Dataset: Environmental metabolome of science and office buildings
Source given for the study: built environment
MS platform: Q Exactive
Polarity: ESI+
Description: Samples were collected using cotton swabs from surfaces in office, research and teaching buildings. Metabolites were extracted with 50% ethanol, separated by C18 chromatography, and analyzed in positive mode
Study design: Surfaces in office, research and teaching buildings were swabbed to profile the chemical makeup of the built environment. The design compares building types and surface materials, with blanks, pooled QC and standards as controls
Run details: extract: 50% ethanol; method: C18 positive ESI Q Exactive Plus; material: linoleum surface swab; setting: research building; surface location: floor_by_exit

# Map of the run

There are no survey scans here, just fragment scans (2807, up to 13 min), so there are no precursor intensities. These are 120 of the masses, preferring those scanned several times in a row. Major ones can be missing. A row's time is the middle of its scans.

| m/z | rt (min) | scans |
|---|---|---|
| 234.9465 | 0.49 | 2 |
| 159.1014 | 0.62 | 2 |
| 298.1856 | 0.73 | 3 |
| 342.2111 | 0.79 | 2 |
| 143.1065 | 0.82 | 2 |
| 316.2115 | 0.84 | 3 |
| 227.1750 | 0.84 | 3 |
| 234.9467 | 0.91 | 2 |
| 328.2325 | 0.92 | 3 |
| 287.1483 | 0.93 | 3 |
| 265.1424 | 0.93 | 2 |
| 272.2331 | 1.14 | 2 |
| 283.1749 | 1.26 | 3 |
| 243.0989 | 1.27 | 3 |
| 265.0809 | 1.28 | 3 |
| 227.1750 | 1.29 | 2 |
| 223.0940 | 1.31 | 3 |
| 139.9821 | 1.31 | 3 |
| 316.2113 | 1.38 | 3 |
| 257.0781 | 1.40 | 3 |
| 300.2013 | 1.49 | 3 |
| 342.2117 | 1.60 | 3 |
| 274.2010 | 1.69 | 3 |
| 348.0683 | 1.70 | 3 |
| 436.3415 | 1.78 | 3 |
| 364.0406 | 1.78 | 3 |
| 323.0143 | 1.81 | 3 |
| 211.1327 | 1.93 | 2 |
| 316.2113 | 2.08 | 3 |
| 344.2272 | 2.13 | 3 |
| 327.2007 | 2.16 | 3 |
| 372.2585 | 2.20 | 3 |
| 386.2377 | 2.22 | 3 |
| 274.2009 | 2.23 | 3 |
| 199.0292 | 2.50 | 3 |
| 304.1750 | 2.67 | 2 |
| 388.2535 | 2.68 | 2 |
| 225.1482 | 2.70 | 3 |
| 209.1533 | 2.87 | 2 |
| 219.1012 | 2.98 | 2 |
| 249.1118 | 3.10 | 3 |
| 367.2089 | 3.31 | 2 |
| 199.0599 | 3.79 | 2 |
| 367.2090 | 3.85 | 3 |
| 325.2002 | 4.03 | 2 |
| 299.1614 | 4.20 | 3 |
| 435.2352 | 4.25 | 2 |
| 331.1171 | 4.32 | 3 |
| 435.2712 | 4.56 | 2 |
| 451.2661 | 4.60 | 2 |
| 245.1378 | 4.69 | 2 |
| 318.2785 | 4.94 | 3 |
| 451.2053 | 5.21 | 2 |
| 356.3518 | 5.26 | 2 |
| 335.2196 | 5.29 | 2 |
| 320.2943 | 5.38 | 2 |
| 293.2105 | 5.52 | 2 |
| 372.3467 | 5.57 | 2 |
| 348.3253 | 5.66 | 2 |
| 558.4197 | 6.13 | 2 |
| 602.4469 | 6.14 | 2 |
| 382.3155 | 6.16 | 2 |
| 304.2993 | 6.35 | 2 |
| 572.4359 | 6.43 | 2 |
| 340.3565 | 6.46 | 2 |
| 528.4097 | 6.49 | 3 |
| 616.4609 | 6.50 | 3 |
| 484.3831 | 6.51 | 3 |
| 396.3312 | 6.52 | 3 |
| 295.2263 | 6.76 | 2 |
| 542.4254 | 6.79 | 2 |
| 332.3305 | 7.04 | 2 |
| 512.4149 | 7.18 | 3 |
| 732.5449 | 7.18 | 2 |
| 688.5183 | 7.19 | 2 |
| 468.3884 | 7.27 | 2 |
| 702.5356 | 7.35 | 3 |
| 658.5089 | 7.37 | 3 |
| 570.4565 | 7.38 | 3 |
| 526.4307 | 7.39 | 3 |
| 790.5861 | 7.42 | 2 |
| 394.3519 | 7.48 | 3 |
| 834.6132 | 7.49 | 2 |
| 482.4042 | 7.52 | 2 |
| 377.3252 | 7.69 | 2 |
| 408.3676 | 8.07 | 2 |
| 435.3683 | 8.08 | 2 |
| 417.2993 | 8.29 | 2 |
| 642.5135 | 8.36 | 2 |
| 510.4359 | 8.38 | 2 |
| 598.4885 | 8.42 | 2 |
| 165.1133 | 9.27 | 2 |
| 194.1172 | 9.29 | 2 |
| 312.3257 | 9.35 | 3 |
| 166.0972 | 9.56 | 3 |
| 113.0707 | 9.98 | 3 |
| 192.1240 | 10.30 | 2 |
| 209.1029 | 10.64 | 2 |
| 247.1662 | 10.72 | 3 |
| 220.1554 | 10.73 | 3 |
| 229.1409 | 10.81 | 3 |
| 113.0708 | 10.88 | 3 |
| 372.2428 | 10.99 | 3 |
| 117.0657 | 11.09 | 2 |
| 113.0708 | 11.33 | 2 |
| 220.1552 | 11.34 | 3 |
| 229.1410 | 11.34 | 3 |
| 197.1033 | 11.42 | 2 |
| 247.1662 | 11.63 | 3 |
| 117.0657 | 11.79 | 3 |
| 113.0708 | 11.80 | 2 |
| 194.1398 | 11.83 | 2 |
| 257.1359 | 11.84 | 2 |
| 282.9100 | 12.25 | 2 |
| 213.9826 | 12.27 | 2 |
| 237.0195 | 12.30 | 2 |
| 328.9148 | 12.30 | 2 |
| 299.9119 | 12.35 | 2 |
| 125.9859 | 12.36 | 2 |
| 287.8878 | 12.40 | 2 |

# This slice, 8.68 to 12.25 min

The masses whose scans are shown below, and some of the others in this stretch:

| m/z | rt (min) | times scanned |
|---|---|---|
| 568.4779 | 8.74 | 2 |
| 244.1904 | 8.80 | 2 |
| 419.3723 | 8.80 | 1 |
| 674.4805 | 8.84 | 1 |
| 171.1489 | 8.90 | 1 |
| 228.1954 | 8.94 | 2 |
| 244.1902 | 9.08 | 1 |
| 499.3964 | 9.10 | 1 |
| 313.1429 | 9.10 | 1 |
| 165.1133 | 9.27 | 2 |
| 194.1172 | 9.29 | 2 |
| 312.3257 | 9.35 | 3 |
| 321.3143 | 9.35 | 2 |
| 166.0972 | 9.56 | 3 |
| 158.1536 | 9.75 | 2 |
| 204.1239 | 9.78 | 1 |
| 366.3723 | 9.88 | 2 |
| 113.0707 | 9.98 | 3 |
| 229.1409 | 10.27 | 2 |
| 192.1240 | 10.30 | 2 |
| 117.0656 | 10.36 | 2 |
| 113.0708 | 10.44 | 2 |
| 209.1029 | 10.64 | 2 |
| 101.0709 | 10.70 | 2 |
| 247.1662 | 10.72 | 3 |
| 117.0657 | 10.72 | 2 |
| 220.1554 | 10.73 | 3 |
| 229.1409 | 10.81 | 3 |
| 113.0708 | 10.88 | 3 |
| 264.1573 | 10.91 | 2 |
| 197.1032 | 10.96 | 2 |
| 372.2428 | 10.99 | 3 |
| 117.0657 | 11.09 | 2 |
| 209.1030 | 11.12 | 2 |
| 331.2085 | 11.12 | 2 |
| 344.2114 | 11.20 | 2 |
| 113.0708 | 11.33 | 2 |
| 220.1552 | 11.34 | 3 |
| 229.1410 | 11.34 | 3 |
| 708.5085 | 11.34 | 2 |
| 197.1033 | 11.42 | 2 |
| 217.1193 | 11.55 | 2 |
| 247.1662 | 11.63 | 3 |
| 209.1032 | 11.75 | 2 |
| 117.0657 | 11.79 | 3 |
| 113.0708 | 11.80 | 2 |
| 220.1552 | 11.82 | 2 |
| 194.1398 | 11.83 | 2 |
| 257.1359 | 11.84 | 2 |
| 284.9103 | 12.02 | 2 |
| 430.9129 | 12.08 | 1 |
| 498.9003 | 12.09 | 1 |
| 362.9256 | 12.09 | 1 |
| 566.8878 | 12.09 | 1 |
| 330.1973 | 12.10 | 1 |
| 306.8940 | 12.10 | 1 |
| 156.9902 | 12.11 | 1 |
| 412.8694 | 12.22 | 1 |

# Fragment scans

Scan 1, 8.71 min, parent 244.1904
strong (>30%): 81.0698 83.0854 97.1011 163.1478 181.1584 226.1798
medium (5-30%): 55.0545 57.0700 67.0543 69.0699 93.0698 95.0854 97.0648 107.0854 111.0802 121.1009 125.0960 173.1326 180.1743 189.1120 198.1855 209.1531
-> Likely formula C13H25NO3 ([M+H]+, ion C13H26NO3+).
Peak assignments:
- 226.1798: C13H24NO2+ loss of H2O
- 209.1531: C13H21O2+ loss of H2O + NH3
- 198.1855: C12H24NO+ loss of CH2O2
- 181.1584: C12H21O+ loss of CH5NO2
- 180.1743: C12H22N+ loss of CH2O2 + H2O
- 173.1326: C13H17+
- 163.1478: C12H19+
- 125.0960: C8H13O+
- 121.1009: C9H13+
- 111.0802: C7H11O+
- 107.0854: C8H11+
- 97.1011: C7H13+
- 97.0648: C6H9O+
- 95.0854: C7H11+
- 93.0698: C7H9+
- 83.0854: C6H11+
- 81.0698: C6H9+
- 69.0699: C5H9+
- 67.0543: C5H7+
- 57.0700: C4H9+
- 55.0545: C4H7+
Candidates for C13H25NO3 [M+H]+, with the chance of each:
- 13-amino-13-oxotridecanoic acid, NC(=O)CCCCCCCCCCCC(=O)O (in silico) 0.21
- none of these 0.79

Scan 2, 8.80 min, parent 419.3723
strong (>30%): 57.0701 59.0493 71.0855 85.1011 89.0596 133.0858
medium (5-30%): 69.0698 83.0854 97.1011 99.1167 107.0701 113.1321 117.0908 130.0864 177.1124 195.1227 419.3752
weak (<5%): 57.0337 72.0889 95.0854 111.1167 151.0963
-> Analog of 3,6,9,12-Tetraoxatetracosan-1-ol (CCCCCCCCCCCCOCCOCCOCCOCCO); mass difference +56.0626, +C4H8. (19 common, 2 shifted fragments) That gives C24H50O5 ([M+H]+). Probably C4H8 more (longer chain); the site is not known. Treat the relationship as a lead only.
Peak assignments:
- 419.3752: C24H51O5+ precursor
- 195.1227: C8H19O5+
- 151.0963: C6H15O4+
- 117.0908: C6H13O2+
- 113.1321: C8H17+
- 111.1167: C8H15+
- 107.0701: C4H11O3+
- 99.1167: C7H15+
- 97.1011: C7H13+
- 85.1011: C6H13+
- 83.0854: C6H11+
- 71.0855: C5H11+
- 69.0698: C5H9+
- 57.0701: C4H9+

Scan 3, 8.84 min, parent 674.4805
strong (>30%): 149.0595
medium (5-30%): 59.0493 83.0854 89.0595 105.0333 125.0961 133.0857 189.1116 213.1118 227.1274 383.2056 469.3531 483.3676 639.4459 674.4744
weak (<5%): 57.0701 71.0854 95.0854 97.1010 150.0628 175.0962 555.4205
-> Likely formula C36H64O10 ([M+NH4]+, ion C36H68NO10+). Class: Benzene and substituted derivatives.
Peak assignments:
- 639.4459: C36H63O9+ loss of H2O + NH3
- 483.3676: C28H51O6+
- 469.3531: C27H49O6+
- 227.1274: C12H19O4+
- 213.1118: C11H17O4+
- 189.1116: C9H17O4+
- 175.0962: C8H15O4+
- 149.0595: C9H9O2+
- 125.0961: C8H13O+
- 105.0333: C7H5O+
- 97.1010: C7H13+
- 95.0854: C7H11+
- 83.0854: C6H11+
- 59.0493: C3H7O+

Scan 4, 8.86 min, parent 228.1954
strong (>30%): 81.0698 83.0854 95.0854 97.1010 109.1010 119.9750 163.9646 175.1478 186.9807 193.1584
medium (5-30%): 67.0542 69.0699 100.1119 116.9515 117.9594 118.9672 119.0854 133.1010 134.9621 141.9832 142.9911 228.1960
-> Ion formula C13H26NO2+; adduct and structure open.
Peak assignments:
- 228.1960: C13H26NO2+ precursor
- 193.1584: C13H21O+ loss of H2O + NH3
- 175.1478: C13H19+ loss of 2 H2O + NH3
- 133.1010: C10H13+
- 119.0854: C9H11+
- 109.1010: C8H13+
- 100.1119: C6H14N+
- 97.1010: C7H13+
- 95.0854: C7H11+
- 83.0854: C6H11+
- 81.0698: C6H9+
- 69.0699: C5H9+
- 67.0542: C5H7+

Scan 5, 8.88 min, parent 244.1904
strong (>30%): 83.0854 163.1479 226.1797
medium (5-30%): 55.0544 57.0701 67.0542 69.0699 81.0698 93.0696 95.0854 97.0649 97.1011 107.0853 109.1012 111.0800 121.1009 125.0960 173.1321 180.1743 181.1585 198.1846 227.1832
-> Likely formula C13H25NO3 ([M+H]+, ion C13H26NO3+). Class: Fatty Acyls.
Peak assignments:
- 226.1797: C13H24NO2+ loss of H2O
- 198.1846: C12H24NO+ loss of CH2O2
- 181.1585: C12H21O+ loss of CH5NO2
- 180.1743: C12H22N+ loss of CH2O2 + H2O
- 173.1321: C13H17+
- 163.1479: C12H19+
- 125.0960: C8H13O+
- 121.1009: C9H13+
- 111.0800: C7H11O+
- 109.1012: C8H13+
- 107.0853: C8H11+
- 97.1011: C7H13+
- 97.0649: C6H9O+
- 95.0854: C7H11+
- 93.0696: C7H9+
- 83.0854: C6H11+
- 81.0698: C6H9+
- 69.0699: C5H9+
- 67.0542: C5H7+
- 57.0701: C4H9+
- 55.0544: C4H7+
Candidates for C13H25NO3 [M+H]+, with the chance of each:
- 13-amino-13-oxotridecanoic acid, NC(=O)CCCCCCCCCCCC(=O)O (in silico) 0.21
- none of these 0.79

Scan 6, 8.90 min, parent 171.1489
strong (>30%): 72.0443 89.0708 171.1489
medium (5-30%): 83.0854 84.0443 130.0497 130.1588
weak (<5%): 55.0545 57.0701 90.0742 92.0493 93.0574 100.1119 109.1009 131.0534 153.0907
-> Likely formula C9H18N2O ([M+H]+, ion C9H19N2O+).
Peak assignments:
- 171.1489: C9H19N2O+ precursor
- 89.0708: C3H9N2O+ loss of C6H10
- 84.0443: C4H6NO+ loss of C5H13N
- 83.0854: C6H11+ loss of C3H8N2O
- 72.0443: C3H6NO+ loss of C6H13N
Candidates for C9H18N2O [M+H]+, with the chance of each:
- 3-Cyclohexyl-1,1-dimethylurea, CN(C)C(=O)NC1CCCCC1 0.14
- none of these 0.86

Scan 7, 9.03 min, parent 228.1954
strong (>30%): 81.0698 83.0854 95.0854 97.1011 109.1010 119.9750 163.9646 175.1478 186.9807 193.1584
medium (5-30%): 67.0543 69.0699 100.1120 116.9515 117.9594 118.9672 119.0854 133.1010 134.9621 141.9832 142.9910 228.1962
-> Ion formula C13H26NO2+; adduct and structure open.
Peak assignments:
- 228.1962: C13H26NO2+ precursor
- 193.1584: C13H21O+ loss of H2O + NH3
- 175.1478: C13H19+ loss of 2 H2O + NH3
- 133.1010: C10H13+
- 119.0854: C9H11+
- 109.1010: C8H13+
- 100.1120: C6H14N+
- 97.1011: C7H13+
- 95.0854: C7H11+
- 83.0854: C6H11+
- 81.0698: C6H9+
- 69.0699: C5H9+
- 67.0543: C5H7+

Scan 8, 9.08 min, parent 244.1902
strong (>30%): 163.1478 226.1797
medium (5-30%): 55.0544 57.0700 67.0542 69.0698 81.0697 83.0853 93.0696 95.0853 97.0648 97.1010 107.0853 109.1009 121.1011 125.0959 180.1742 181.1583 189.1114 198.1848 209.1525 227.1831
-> Likely formula C13H25NO3 ([M+H]+, ion C13H26NO3+).
Peak assignments:
- 226.1797: C13H24NO2+ loss of H2O
- 209.1525: C13H21O2+ loss of H2O + NH3
- 198.1848: C12H24NO+ loss of CH2O2
- 181.1583: C12H21O+ loss of CH5NO2
- 180.1742: C12H22N+ loss of CH2O2 + H2O
- 163.1478: C12H19+
- 125.0959: C8H13O+
- 121.1011: C9H13+
- 109.1009: C8H13+
- 107.0853: C8H11+
- 97.1010: C7H13+
- 97.0648: C6H9O+
- 95.0853: C7H11+
- 93.0696: C7H9+
- 83.0853: C6H11+
- 81.0697: C6H9+
- 69.0698: C5H9+
- 67.0542: C5H7+
- 57.0700: C4H9+
- 55.0544: C4H7+
Candidates for C13H25NO3 [M+H]+, with the chance of each:
- 12-formamidododecanoic acid, O=CNCCCCCCCCCCCC(=O)O 0.16
- N-Undecanoylglycine, CCCCCCCCCCC(=O)NCC(=O)O 0.09
- 13-amino-13-oxotridecanoic acid, NC(=O)CCCCCCCCCCCC(=O)O (in silico) 0.03
- none of these 0.72

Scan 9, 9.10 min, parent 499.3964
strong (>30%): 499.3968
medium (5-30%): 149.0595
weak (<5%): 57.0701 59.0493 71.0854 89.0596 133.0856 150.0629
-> By mass alone: 133.0856 C6H13O3+, 89.0596 C4H9O2+, 71.0854 C5H11+, 59.0493 C3H7O+, 57.0701 C4H9+. Formula candidates: C27H56NaO6+ 0.23. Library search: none.

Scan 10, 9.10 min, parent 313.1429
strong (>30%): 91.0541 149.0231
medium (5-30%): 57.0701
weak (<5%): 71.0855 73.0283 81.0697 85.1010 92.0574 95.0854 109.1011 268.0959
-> Ion formula C19H21O4+; adduct and structure open.
Peak assignments:
- 149.0231: C8H5O3+
- 91.0541: C7H7+
- 57.0701: C4H9+

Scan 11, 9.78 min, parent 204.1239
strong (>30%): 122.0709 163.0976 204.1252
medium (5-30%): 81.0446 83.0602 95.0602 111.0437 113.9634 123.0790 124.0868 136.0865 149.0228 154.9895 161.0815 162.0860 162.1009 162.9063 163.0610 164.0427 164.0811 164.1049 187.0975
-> Best ion formula, uncertain: C10H14N5+.
Peak assignments:
- 204.1252: C10H14N5+ precursor
- 187.0975: C10H11N4+ loss of NH3
- 164.1049: C8H12N4+•
- 163.0976: C8H11N4+ loss of C2H3N
- 161.0815: C8H9N4+ loss of C2H5N
- 136.0865: C7H10N3+ loss of C3H4N2
- 124.0868: C6H10N3+ loss of C4H4N2
- 123.0790: C6H9N3+•
- 122.0709: C6H8N3+ loss of C4H6N2
- 95.0602: C5H7N2+
- 83.0602: C4H7N2+
- 81.0446: C4H5N2+

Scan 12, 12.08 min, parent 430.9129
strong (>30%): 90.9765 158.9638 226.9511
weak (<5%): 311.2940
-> Likely salt cluster ion.

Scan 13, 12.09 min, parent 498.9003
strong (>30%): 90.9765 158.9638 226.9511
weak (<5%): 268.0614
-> Likely salt cluster ion.

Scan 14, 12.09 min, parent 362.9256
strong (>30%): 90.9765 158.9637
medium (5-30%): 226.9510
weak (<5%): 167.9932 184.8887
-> Likely salt cluster ion.

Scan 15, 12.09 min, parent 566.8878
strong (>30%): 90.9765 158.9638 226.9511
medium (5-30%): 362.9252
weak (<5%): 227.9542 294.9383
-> Likely salt cluster ion.

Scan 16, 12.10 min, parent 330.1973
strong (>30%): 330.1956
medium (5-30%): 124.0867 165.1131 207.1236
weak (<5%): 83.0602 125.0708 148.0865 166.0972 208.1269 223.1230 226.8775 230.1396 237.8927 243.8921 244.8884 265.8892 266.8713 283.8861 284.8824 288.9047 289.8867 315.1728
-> By mass alone: 166.0972 C8H12N3O+, 165.1131 C8H13N4+, 148.0865 C8H10N3+, 124.0867 C6H10N3+, 83.0602 C4H7N2+. Formula: undetermined. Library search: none.

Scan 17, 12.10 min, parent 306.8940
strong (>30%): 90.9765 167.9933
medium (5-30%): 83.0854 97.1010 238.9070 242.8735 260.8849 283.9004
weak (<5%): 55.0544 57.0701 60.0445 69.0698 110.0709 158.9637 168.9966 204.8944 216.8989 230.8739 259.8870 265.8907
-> Likely inorganic or metal-containing ion. A better scan would help confirm this.

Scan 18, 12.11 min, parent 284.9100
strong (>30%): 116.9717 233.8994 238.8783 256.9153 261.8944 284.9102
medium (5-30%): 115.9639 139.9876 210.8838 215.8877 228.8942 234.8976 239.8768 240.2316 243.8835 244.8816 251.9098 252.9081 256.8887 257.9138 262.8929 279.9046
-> Likely inorganic or metal-containing ion.

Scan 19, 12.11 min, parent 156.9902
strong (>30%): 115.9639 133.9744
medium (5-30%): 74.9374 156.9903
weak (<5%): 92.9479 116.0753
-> Likely inorganic or metal-containing ion.

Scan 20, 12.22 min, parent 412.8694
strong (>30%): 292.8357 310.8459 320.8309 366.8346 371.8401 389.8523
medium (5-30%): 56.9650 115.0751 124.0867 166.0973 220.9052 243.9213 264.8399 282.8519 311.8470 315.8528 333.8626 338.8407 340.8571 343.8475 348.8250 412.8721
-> Likely inorganic or metal-containing ion.

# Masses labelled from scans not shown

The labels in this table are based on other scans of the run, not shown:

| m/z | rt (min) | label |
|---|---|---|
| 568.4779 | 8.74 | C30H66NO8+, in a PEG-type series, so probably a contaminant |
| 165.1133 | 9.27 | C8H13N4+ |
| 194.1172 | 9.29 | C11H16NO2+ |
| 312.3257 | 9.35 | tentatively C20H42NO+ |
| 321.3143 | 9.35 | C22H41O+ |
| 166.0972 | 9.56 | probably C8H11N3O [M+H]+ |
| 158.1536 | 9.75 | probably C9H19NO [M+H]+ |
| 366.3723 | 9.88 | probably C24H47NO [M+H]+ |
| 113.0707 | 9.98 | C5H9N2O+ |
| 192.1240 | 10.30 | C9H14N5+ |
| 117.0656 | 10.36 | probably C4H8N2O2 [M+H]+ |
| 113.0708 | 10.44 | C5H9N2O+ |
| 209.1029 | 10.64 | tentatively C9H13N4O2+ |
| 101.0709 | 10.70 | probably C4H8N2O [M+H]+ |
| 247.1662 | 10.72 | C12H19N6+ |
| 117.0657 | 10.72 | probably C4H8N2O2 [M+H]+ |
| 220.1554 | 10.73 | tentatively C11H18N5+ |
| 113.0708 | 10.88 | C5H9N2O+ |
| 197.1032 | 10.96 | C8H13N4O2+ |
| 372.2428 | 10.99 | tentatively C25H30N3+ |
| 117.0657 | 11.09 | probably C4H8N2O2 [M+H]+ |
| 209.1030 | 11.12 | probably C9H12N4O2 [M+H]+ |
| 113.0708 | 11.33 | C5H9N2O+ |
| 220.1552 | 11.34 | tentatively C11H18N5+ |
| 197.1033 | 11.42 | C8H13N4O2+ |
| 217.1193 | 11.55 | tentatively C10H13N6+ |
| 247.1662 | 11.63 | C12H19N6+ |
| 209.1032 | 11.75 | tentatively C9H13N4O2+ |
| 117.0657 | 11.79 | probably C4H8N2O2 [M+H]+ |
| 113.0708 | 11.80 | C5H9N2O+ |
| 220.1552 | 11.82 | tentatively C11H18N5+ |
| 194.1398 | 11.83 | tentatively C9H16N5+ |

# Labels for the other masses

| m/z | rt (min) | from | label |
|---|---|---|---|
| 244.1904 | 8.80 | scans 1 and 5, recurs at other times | probably C13H25NO3 [M+H]+ (perhaps background, or a peak's tail) |
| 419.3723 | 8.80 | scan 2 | probably C24H50O5 [M+H]+ |
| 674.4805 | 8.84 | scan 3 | probably C36H64O10 [M+NH4]+ |
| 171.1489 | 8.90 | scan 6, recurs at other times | probably C9H18N2O [M+H]+ (perhaps background, or a peak's tail) |
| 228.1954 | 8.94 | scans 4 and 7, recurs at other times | C13H26NO2+ (perhaps background, or a peak's tail) |
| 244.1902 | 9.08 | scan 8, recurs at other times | probably C13H25NO3 [M+H]+ (perhaps background, or a peak's tail) |
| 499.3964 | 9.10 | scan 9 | unknown |
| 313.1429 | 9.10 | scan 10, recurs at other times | C19H21O4+ (perhaps background, or a peak's tail) |
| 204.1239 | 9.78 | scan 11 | tentatively C10H14N5+ |
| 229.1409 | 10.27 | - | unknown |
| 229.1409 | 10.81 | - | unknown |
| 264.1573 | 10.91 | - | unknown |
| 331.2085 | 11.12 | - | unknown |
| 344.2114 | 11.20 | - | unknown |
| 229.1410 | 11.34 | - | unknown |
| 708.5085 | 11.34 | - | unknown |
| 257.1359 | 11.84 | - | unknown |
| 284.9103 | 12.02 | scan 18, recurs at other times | probably an inorganic or metal-containing ion (perhaps background, or a peak's tail) |
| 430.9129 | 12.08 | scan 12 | probably a salt cluster ion |
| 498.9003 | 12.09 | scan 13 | probably a salt cluster ion |
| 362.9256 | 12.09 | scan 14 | probably a salt cluster ion |
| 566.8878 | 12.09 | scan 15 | probably a salt cluster ion |
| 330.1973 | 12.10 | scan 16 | unknown |
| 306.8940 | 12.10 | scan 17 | probably an inorganic or metal-containing ion |
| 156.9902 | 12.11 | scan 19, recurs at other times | probably an inorganic or metal-containing ion (perhaps background, or a peak's tail) |
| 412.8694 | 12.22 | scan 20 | probably an inorganic or metal-containing ion |